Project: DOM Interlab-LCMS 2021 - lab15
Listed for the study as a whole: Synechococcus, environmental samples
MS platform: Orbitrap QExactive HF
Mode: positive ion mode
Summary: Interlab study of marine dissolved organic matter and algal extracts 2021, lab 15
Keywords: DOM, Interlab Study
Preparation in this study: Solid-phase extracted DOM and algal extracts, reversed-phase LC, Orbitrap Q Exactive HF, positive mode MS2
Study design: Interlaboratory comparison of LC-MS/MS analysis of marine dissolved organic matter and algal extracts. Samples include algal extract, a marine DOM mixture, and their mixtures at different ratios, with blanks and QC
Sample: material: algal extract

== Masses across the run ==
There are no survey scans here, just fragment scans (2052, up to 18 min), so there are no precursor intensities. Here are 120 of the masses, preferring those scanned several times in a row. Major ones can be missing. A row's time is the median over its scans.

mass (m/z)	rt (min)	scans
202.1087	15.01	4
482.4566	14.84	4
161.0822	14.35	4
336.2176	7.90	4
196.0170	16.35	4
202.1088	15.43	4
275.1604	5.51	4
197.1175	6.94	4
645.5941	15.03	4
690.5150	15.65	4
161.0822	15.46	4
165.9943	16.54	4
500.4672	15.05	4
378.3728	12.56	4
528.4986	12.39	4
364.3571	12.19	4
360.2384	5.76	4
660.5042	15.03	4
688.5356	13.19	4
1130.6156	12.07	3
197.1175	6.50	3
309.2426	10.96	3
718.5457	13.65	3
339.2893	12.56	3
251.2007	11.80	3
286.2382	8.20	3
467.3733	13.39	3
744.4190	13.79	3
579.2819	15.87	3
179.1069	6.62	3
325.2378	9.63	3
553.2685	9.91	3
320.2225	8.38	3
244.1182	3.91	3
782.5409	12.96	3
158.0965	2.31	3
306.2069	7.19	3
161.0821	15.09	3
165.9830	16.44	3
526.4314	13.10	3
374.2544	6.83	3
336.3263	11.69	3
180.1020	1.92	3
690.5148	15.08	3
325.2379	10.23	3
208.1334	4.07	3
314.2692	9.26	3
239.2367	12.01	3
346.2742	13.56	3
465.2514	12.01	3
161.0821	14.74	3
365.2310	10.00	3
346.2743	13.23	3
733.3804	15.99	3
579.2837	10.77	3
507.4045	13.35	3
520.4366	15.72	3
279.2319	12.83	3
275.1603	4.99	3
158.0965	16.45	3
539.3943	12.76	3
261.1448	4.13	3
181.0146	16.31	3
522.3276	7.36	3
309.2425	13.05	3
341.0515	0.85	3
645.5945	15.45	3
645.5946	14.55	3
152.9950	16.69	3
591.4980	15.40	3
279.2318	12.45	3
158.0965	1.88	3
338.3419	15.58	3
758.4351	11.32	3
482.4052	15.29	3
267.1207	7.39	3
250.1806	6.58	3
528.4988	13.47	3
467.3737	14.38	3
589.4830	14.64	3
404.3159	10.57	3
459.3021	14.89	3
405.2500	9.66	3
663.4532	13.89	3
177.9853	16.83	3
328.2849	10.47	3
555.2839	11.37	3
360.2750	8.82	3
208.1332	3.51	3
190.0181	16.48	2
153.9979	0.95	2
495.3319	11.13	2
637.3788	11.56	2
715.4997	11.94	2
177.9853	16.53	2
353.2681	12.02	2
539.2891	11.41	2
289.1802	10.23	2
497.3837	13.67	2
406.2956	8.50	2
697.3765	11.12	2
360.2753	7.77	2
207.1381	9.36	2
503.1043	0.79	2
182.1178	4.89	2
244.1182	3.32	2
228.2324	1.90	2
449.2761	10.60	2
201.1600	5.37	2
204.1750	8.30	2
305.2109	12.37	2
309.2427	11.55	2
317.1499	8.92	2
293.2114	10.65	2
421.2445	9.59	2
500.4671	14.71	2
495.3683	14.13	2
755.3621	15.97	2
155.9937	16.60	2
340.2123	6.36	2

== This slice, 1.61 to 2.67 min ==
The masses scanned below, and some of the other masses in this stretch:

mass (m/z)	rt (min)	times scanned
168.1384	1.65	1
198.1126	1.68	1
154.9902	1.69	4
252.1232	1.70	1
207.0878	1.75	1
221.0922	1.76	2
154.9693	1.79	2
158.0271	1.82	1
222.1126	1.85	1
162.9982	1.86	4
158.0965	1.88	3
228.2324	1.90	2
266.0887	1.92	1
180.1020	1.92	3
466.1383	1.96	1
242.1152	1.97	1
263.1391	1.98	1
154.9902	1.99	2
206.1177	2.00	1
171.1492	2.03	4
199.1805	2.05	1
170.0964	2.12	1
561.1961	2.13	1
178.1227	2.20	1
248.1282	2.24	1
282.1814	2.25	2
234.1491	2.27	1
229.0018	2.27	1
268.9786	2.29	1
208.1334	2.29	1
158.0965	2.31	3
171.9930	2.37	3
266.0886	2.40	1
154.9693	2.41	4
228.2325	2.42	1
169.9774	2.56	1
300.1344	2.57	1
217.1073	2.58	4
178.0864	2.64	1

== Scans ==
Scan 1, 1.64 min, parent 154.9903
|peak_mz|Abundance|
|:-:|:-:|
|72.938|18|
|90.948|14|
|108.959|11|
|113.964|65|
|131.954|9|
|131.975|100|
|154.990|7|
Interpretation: Reads as inorganic or metal-containing ion.

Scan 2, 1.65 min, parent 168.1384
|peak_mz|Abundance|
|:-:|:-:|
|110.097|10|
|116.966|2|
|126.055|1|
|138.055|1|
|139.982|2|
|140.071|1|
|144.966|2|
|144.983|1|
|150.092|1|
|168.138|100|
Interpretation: The ion is C10H18NO+.
Peak formulas, by exact mass: 110.097 = C7H12N+ loss of C3H6O | 168.138 = C10H18NO+ (precursor)

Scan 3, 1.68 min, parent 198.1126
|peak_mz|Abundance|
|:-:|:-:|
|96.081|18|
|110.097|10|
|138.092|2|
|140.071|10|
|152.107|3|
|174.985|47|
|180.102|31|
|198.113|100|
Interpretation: Ion C10H16NO3+, likely [M+H]+ of C10H15NO3; structure open.
Peak formulas, by exact mass: 96.081 = C6H10N+ loss of C4H6O3 | 110.097 = C7H12N+ loss of C3H4O3 | 138.092 = C8H12NO+ loss of C2H4O2 | 140.071 = C7H10NO2+ loss of C3H6O | 152.107 = C9H14NO+ loss of CH2O2 | 180.102 = C10H14NO2+ loss of H2O | 198.113 = C10H16NO3+ (precursor)

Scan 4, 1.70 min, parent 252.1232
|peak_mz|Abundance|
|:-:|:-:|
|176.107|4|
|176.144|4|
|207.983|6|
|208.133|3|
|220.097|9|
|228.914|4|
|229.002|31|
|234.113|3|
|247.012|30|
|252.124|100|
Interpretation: The ion is C13H18NO4+. This scan alone may not settle the call.

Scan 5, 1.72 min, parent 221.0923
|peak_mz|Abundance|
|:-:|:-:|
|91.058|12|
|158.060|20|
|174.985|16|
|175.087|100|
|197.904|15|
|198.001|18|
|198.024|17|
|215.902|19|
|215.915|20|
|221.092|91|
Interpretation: Ion C11H13N2O3+, likely [M+H]+ of C11H12N2O3; structure open.

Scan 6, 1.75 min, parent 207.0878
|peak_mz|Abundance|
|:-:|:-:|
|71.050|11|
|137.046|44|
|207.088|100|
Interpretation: Ion C9H11N4O2+, likely [M+H]+ of C9H10N4O2; structure open. Likely class: Imidazopyrimidines.
Ranked candidates for C9H10N4O2 [M+H]+: CC(=O)CCn1cnc2c(=O)[nH]cnc21 (in silico), p=0.13 | CC(=O)CCn1cnc2nc[nH]c(=O)c21 (in silico), p=0.07 | 9-(oxolan-2-yl)-1H-purin-6-one, O=c1[nH]cnc2c1ncn2C1CCCO1, p=0.04 | other, p=0.76
Peak formulas, by exact mass: 71.050 = C4H7O+ loss of C5H4N4O | 137.046 = C5H5N4O+ loss of C4H6O | 207.088 = C9H11N4O2+ (precursor)

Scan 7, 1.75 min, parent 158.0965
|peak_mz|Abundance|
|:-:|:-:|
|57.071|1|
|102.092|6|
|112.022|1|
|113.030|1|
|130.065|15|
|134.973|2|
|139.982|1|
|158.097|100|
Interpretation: Ion formula probably C11H12N+.
Peak formulas, by exact mass: 130.065 = C9H8N+ loss of C2H4 | 158.097 = C11H12N+ (precursor)

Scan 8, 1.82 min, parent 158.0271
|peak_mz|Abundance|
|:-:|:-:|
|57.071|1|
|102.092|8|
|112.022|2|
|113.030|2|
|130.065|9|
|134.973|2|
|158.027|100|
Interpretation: Losses from the precursor: CH2O2 to 112.022.

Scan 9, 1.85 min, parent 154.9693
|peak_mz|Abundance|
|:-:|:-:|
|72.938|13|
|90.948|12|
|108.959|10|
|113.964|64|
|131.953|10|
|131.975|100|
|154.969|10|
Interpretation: Reads as inorganic or metal-containing ion.

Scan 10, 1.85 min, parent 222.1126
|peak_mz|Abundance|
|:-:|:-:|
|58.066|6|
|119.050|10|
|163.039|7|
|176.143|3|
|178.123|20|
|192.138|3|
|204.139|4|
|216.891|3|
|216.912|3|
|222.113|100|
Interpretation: The ion is C12H16NO3+.
Peak formulas, by exact mass: 58.066 = C3H8N+ loss of C9H8O3 | 119.050 = C8H7O+ loss of C4H9NO2 | 163.039 = C9H7O3+ loss of C3H9N | 178.123 = C11H16NO+ loss of CO2 | 222.113 = C12H16NO3+ (precursor)

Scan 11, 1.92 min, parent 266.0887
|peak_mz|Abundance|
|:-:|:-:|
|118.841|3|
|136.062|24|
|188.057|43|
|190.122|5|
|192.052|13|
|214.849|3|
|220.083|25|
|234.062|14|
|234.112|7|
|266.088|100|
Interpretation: Ion C10H12N5O4+, likely [M+H]+ of C10H11N5O4; structure open. Likely class: Carboxylic acids and derivatives.
Ranked candidates for C10H11N5O4 [M+H]+: COC(=O)CC(Nc1ncnc2nc[nH]c12)C(=O)O (in silico), p=0.10 | 2-(7H-purin-6-ylamino)pentanedioic acid, O=C(O)CCC(Nc1ncnc2nc[nH]c12)C(=O)O, p=0.04 | other, p=0.86
Peak formulas, by exact mass: 136.062 = C5H6N5+ loss of C5H6O4 | 188.057 = C8H6N5O+ loss of C2H6O3 | 192.052 = C7H6N5O2+ loss of C3H6O2 | 220.083 = C9H10N5O2+ loss of CH2O2 | 266.088 = C10H12N5O4+ (precursor)

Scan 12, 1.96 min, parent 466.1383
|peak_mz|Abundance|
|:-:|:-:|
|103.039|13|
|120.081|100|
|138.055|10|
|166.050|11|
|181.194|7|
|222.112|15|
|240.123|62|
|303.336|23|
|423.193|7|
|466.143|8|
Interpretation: Ion formula probably C18H28NO11S+.
Ranked candidates for C18H27NO11S [M+H]+: NC(Cc1ccccc1)C(=O)OCC(O)COC1OC(CS(=O)(=O)O)C(O)C(O)C1O (in silico), p=0.14 | other, p=0.86
Peak formulas, by exact mass: 103.039 = C4H7O3+ | 120.081 = C8H10N+ | 138.055 = C7H8NO2+ | 166.050 = C8H8NO3+ | 222.112 = C12H16NO3+ | 240.123 = C12H18NO4+ | 466.143 = C18H28NO11S+ (precursor)

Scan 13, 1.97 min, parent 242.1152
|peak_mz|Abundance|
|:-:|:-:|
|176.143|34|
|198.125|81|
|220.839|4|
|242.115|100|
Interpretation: Ion formula probably C13H17NNaO2+. This ion alone may not settle the call.
Peak formulas, by exact mass: 198.125 = C12H17NNa+ loss of CO2 | 242.115 = C13H17NNaO2+ (precursor)

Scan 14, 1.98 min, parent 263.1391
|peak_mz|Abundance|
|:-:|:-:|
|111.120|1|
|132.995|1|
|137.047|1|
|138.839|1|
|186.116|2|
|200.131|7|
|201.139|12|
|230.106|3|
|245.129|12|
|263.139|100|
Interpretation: The ion is C14H19N2O3+.
Peak formulas, by exact mass: 137.047 = C7H7NO2+• | 186.116 = C12H14N2+• | 200.131 = C13H16N2+• | 201.139 = C13H17N2+ loss of CH2O3 | 230.106 = C13H14N2O2+• | 245.129 = C14H17N2O2+ loss of H2O | 263.139 = C14H19N2O3+ (precursor)

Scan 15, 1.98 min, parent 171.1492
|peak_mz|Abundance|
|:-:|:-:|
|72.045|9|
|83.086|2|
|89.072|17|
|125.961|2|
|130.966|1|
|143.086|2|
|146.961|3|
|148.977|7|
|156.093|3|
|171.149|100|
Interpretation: [M+H]+ of C9H18N2O; best candidate, uncertain: 3-Cyclohexyl-1,1-dimethylurea, CN(C)C(=O)NC1CCCCC1.
Ranked candidates for C9H18N2O [M+H]+: 3-Cyclohexyl-1,1-dimethylurea, CN(C)C(=O)NC1CCCCC1, p=0.56 | other, p=0.44
Peak formulas, by exact mass: 72.045 = C3H6NO+ loss of C6H13N | 83.086 = C6H11+ loss of C3H8N2O | 89.072 = C3H9N2O+ loss of C6H10 | 171.149 = C9H19N2O+ (precursor)

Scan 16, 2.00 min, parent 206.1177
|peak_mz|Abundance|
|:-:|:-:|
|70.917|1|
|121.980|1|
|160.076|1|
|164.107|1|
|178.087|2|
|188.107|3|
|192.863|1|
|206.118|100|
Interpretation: Ion C12H16NO2+, likely [M+H]+ of C12H15NO2; structure open.
Peak formulas, by exact mass: 160.076 = C10H10NO+ loss of C2H6O | 164.107 = C10H14NO+ loss of C2H2O | 178.087 = C10H12NO2+ loss of C2H4 | 188.107 = C12H14NO+ loss of H2O | 206.118 = C12H16NO2+ (precursor)

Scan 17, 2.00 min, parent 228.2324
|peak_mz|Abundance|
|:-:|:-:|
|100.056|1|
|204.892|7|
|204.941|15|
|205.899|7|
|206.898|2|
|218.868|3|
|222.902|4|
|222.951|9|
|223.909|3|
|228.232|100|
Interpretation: Reads as inorganic or metal-containing ion.

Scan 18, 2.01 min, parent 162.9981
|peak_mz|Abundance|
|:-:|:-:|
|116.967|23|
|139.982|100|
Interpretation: Reads as inorganic or metal-containing ion.

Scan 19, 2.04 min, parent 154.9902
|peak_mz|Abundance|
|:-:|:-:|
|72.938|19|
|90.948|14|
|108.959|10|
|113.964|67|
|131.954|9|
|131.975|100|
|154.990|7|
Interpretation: Reads as inorganic or metal-containing ion.

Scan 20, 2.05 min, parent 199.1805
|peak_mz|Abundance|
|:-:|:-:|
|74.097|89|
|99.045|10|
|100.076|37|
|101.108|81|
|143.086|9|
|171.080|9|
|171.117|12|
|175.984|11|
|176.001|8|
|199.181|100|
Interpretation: Ion C11H23N2O+, likely [M+H]+ of C11H22N2O; structure open.
Ranked candidates for C11H22N2O [M+H]+: 3-cyclohexyl-1,1-diethylurea, CCN(CC)C(=O)NC1CCCCC1, p=0.45 | other, p=0.55
Peak formulas, by exact mass: 74.097 = C4H12N+ loss of C7H11NO | 100.076 = C5H10NO+ loss of C6H13N | 101.108 = C5H13N2+ loss of C6H10O | 199.181 = C11H23N2O+ (precursor)

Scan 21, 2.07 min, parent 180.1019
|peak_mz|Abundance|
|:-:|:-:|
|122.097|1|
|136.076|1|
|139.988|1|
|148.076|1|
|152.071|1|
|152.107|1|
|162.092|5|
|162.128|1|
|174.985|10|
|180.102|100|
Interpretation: Ion C10H14NO2+, likely [M+H]+ of C10H13NO2; structure open.

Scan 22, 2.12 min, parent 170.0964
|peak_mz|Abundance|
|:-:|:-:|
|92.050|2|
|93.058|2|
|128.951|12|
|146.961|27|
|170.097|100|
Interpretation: Ion formula probably C12H12N+.

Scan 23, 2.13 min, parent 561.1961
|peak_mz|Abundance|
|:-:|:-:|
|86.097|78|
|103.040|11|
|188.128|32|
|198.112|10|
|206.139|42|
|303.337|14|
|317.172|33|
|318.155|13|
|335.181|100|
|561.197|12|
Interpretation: Ion formula probably C20H37N2O14S+.
Peak formulas, by exact mass: 86.097 = C5H12N+ | 103.040 = C4H7O3+ | 188.128 = C9H18NO3+ | 206.139 = C9H20NO4+ | 317.172 = C14H25N2O6+ | 318.155 = C14H24NO7+ | 335.181 = C18H27N2O2S+ | 561.197 = C20H37N2O14S+ (precursor)

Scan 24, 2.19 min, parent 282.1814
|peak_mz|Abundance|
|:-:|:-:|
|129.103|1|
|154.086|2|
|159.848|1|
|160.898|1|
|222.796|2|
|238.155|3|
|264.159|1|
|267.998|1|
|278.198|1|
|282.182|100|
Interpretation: Ion formula probably C14H24N3O3+. This scan alone may not settle the call.

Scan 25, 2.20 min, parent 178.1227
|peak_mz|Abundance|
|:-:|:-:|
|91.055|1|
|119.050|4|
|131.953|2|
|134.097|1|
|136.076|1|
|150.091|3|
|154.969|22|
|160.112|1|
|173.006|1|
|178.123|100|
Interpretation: Ion formula probably C11H16NO+.

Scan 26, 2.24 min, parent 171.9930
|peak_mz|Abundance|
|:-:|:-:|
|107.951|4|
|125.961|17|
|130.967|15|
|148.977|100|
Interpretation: Reads as inorganic or metal-containing ion.

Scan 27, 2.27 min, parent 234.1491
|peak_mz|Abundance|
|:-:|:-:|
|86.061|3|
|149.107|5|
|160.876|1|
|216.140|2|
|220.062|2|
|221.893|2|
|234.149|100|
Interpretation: Ion formula probably C14H20NO2+.

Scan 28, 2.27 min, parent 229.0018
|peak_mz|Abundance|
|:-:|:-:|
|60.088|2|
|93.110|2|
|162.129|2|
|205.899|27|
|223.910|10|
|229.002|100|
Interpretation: Reads as inorganic or metal-containing ion.

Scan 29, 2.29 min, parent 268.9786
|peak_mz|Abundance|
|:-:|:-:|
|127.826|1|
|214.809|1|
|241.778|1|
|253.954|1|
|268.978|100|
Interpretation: Reads as inorganic or metal-containing ion.

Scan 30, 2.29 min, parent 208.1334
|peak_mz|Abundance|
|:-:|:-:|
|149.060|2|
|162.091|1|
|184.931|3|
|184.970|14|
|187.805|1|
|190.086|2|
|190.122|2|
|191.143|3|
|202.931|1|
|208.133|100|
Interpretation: The ion is C12H18NO2+. This scan alone may not settle the call.

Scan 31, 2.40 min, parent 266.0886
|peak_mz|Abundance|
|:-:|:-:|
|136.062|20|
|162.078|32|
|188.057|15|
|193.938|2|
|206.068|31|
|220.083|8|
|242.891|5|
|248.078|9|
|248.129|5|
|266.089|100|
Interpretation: Ion C10H12N5O4+, likely [M+H]+ of C10H11N5O4; structure open. Likely class: Carboxylic acids and derivatives.
Peak formulas, by exact mass: 136.062 = C5H6N5+ loss of C5H6O4 | 162.078 = C7H8N5+ loss of C3H4O4 | 188.057 = C8H6N5O+ loss of C2H6O3 | 206.068 = C8H8N5O2+ loss of C2H4O2 | 220.083 = C9H10N5O2+ loss of CH2O2 | 248.078 = C10H10N5O3+ loss of H2O | 266.089 = C10H12N5O4+ (precursor)

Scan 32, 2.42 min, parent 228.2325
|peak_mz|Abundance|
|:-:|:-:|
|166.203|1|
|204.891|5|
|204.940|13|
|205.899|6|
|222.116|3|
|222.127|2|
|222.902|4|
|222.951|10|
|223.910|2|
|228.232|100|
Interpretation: Reads as inorganic or metal-containing ion.

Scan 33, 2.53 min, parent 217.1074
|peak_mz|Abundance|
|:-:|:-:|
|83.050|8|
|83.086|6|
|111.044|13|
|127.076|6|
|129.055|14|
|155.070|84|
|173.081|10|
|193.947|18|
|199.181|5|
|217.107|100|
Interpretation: Ion C10H17O5+, likely [M+H]+ of C10H16O5; structure open.
Peak formulas, by exact mass: 83.050 = C5H7O+ loss of C5H10O4 | 83.086 = C6H11+ loss of C4H6O5 | 111.044 = C6H7O2+ loss of C4H10O3 | 127.076 = C7H11O2+ loss of C3H6O3 | 129.055 = C6H9O3+ loss of C4H8O2 | 155.070 = C8H11O3+ loss of C2H6O2 | 173.081 = C8H13O4+ loss of C2H4O | 217.107 = C10H17O5+ (precursor)

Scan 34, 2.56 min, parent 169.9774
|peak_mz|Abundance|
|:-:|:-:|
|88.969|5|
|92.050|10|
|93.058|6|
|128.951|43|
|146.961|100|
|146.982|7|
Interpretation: Reads as inorganic or metal-containing ion.

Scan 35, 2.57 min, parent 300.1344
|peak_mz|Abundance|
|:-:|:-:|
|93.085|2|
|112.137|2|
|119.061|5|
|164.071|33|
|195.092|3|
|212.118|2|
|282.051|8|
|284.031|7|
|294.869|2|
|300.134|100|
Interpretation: Ion formula probably C16H18N3O3+.
Peak formulas, by exact mass: 119.061 = C7H7N2+ loss of C9H11NO3 | 164.071 = C9H10NO2+ loss of C7H8N2O | 195.092 = C13H11N2+ loss of C3H7NO3 | 212.118 = C13H14N3+ loss of C3H4O3 | 300.134 = C16H18N3O3+ (precursor)

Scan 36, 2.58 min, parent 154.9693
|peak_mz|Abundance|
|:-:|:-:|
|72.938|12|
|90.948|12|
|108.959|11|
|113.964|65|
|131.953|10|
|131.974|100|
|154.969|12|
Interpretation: Reads as inorganic or metal-containing ion.

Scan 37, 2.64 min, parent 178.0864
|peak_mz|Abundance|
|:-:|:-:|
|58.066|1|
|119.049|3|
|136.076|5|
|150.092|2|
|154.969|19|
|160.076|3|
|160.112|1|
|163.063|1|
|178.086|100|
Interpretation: The ion is C10H12NO2+.

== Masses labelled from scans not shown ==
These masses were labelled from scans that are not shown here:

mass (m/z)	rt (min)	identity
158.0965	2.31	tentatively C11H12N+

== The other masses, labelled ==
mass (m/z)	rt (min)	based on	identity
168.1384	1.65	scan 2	C10H18NO+
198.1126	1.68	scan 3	probably C10H15NO3 [M+H]+
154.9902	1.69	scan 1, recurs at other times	probably an inorganic or metal-containing ion (perhaps background, or a peak's tail)
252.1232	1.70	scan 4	probably C13H18NO4+
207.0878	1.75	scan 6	probably C9H10N4O2 [M+H]+
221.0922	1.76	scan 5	probably C11H12N2O3 [M+H]+
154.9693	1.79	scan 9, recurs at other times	probably an inorganic or metal-containing ion (perhaps background, or a peak's tail)
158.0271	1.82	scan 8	unknown
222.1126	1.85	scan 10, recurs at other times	C12H16NO3+ (perhaps background, or a peak's tail)
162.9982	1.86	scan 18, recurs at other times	probably an inorganic or metal-containing ion (perhaps background, or a peak's tail)
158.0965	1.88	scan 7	tentatively C11H12N+
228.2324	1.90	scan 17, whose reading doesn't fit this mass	unknown
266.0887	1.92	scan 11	probably C10H11N5O4 [M+H]+
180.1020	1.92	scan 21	probably C10H13NO2 [M+H]+
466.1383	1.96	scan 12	tentatively C18H28NO11S+
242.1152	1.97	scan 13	tentatively C13H17NNaO2+
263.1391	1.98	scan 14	C14H19N2O3+
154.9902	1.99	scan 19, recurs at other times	probably an inorganic or metal-containing ion (perhaps background, or a peak's tail)
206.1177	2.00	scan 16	probably C12H15NO2 [M+H]+
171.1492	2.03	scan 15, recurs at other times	tentatively 3-Cyclohexyl-1,1-dimethylurea, C9H18N2O [M+H]+ (perhaps background, or a peak's tail)
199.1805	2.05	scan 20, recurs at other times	probably C11H22N2O [M+H]+ (perhaps background, or a peak's tail)
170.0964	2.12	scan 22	tentatively C12H12N+
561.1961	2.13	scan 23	tentatively C20H37N2O14S+
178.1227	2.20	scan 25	tentatively C11H16NO+
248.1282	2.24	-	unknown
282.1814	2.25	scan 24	tentatively C14H24N3O3+
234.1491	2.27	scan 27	tentatively C14H20NO2+
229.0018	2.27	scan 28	probably an inorganic or metal-containing ion
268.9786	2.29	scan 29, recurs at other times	probably an inorganic or metal-containing ion (perhaps background, or a peak's tail)
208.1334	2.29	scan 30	probably C12H18NO2+
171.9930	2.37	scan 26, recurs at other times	probably an inorganic or metal-containing ion (perhaps background, or a peak's tail)
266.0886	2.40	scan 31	probably C10H11N5O4 [M+H]+
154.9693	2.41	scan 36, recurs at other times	probably an inorganic or metal-containing ion (perhaps background, or a peak's tail)
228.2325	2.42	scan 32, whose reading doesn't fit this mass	unknown
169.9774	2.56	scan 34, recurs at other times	probably an inorganic or metal-containing ion (perhaps background, or a peak's tail)
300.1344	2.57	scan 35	tentatively C16H18N3O3+
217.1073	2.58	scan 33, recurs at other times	probably C10H16O5 [M+H]+ (perhaps background, or a peak's tail)
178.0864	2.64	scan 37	probably C10H12NO2+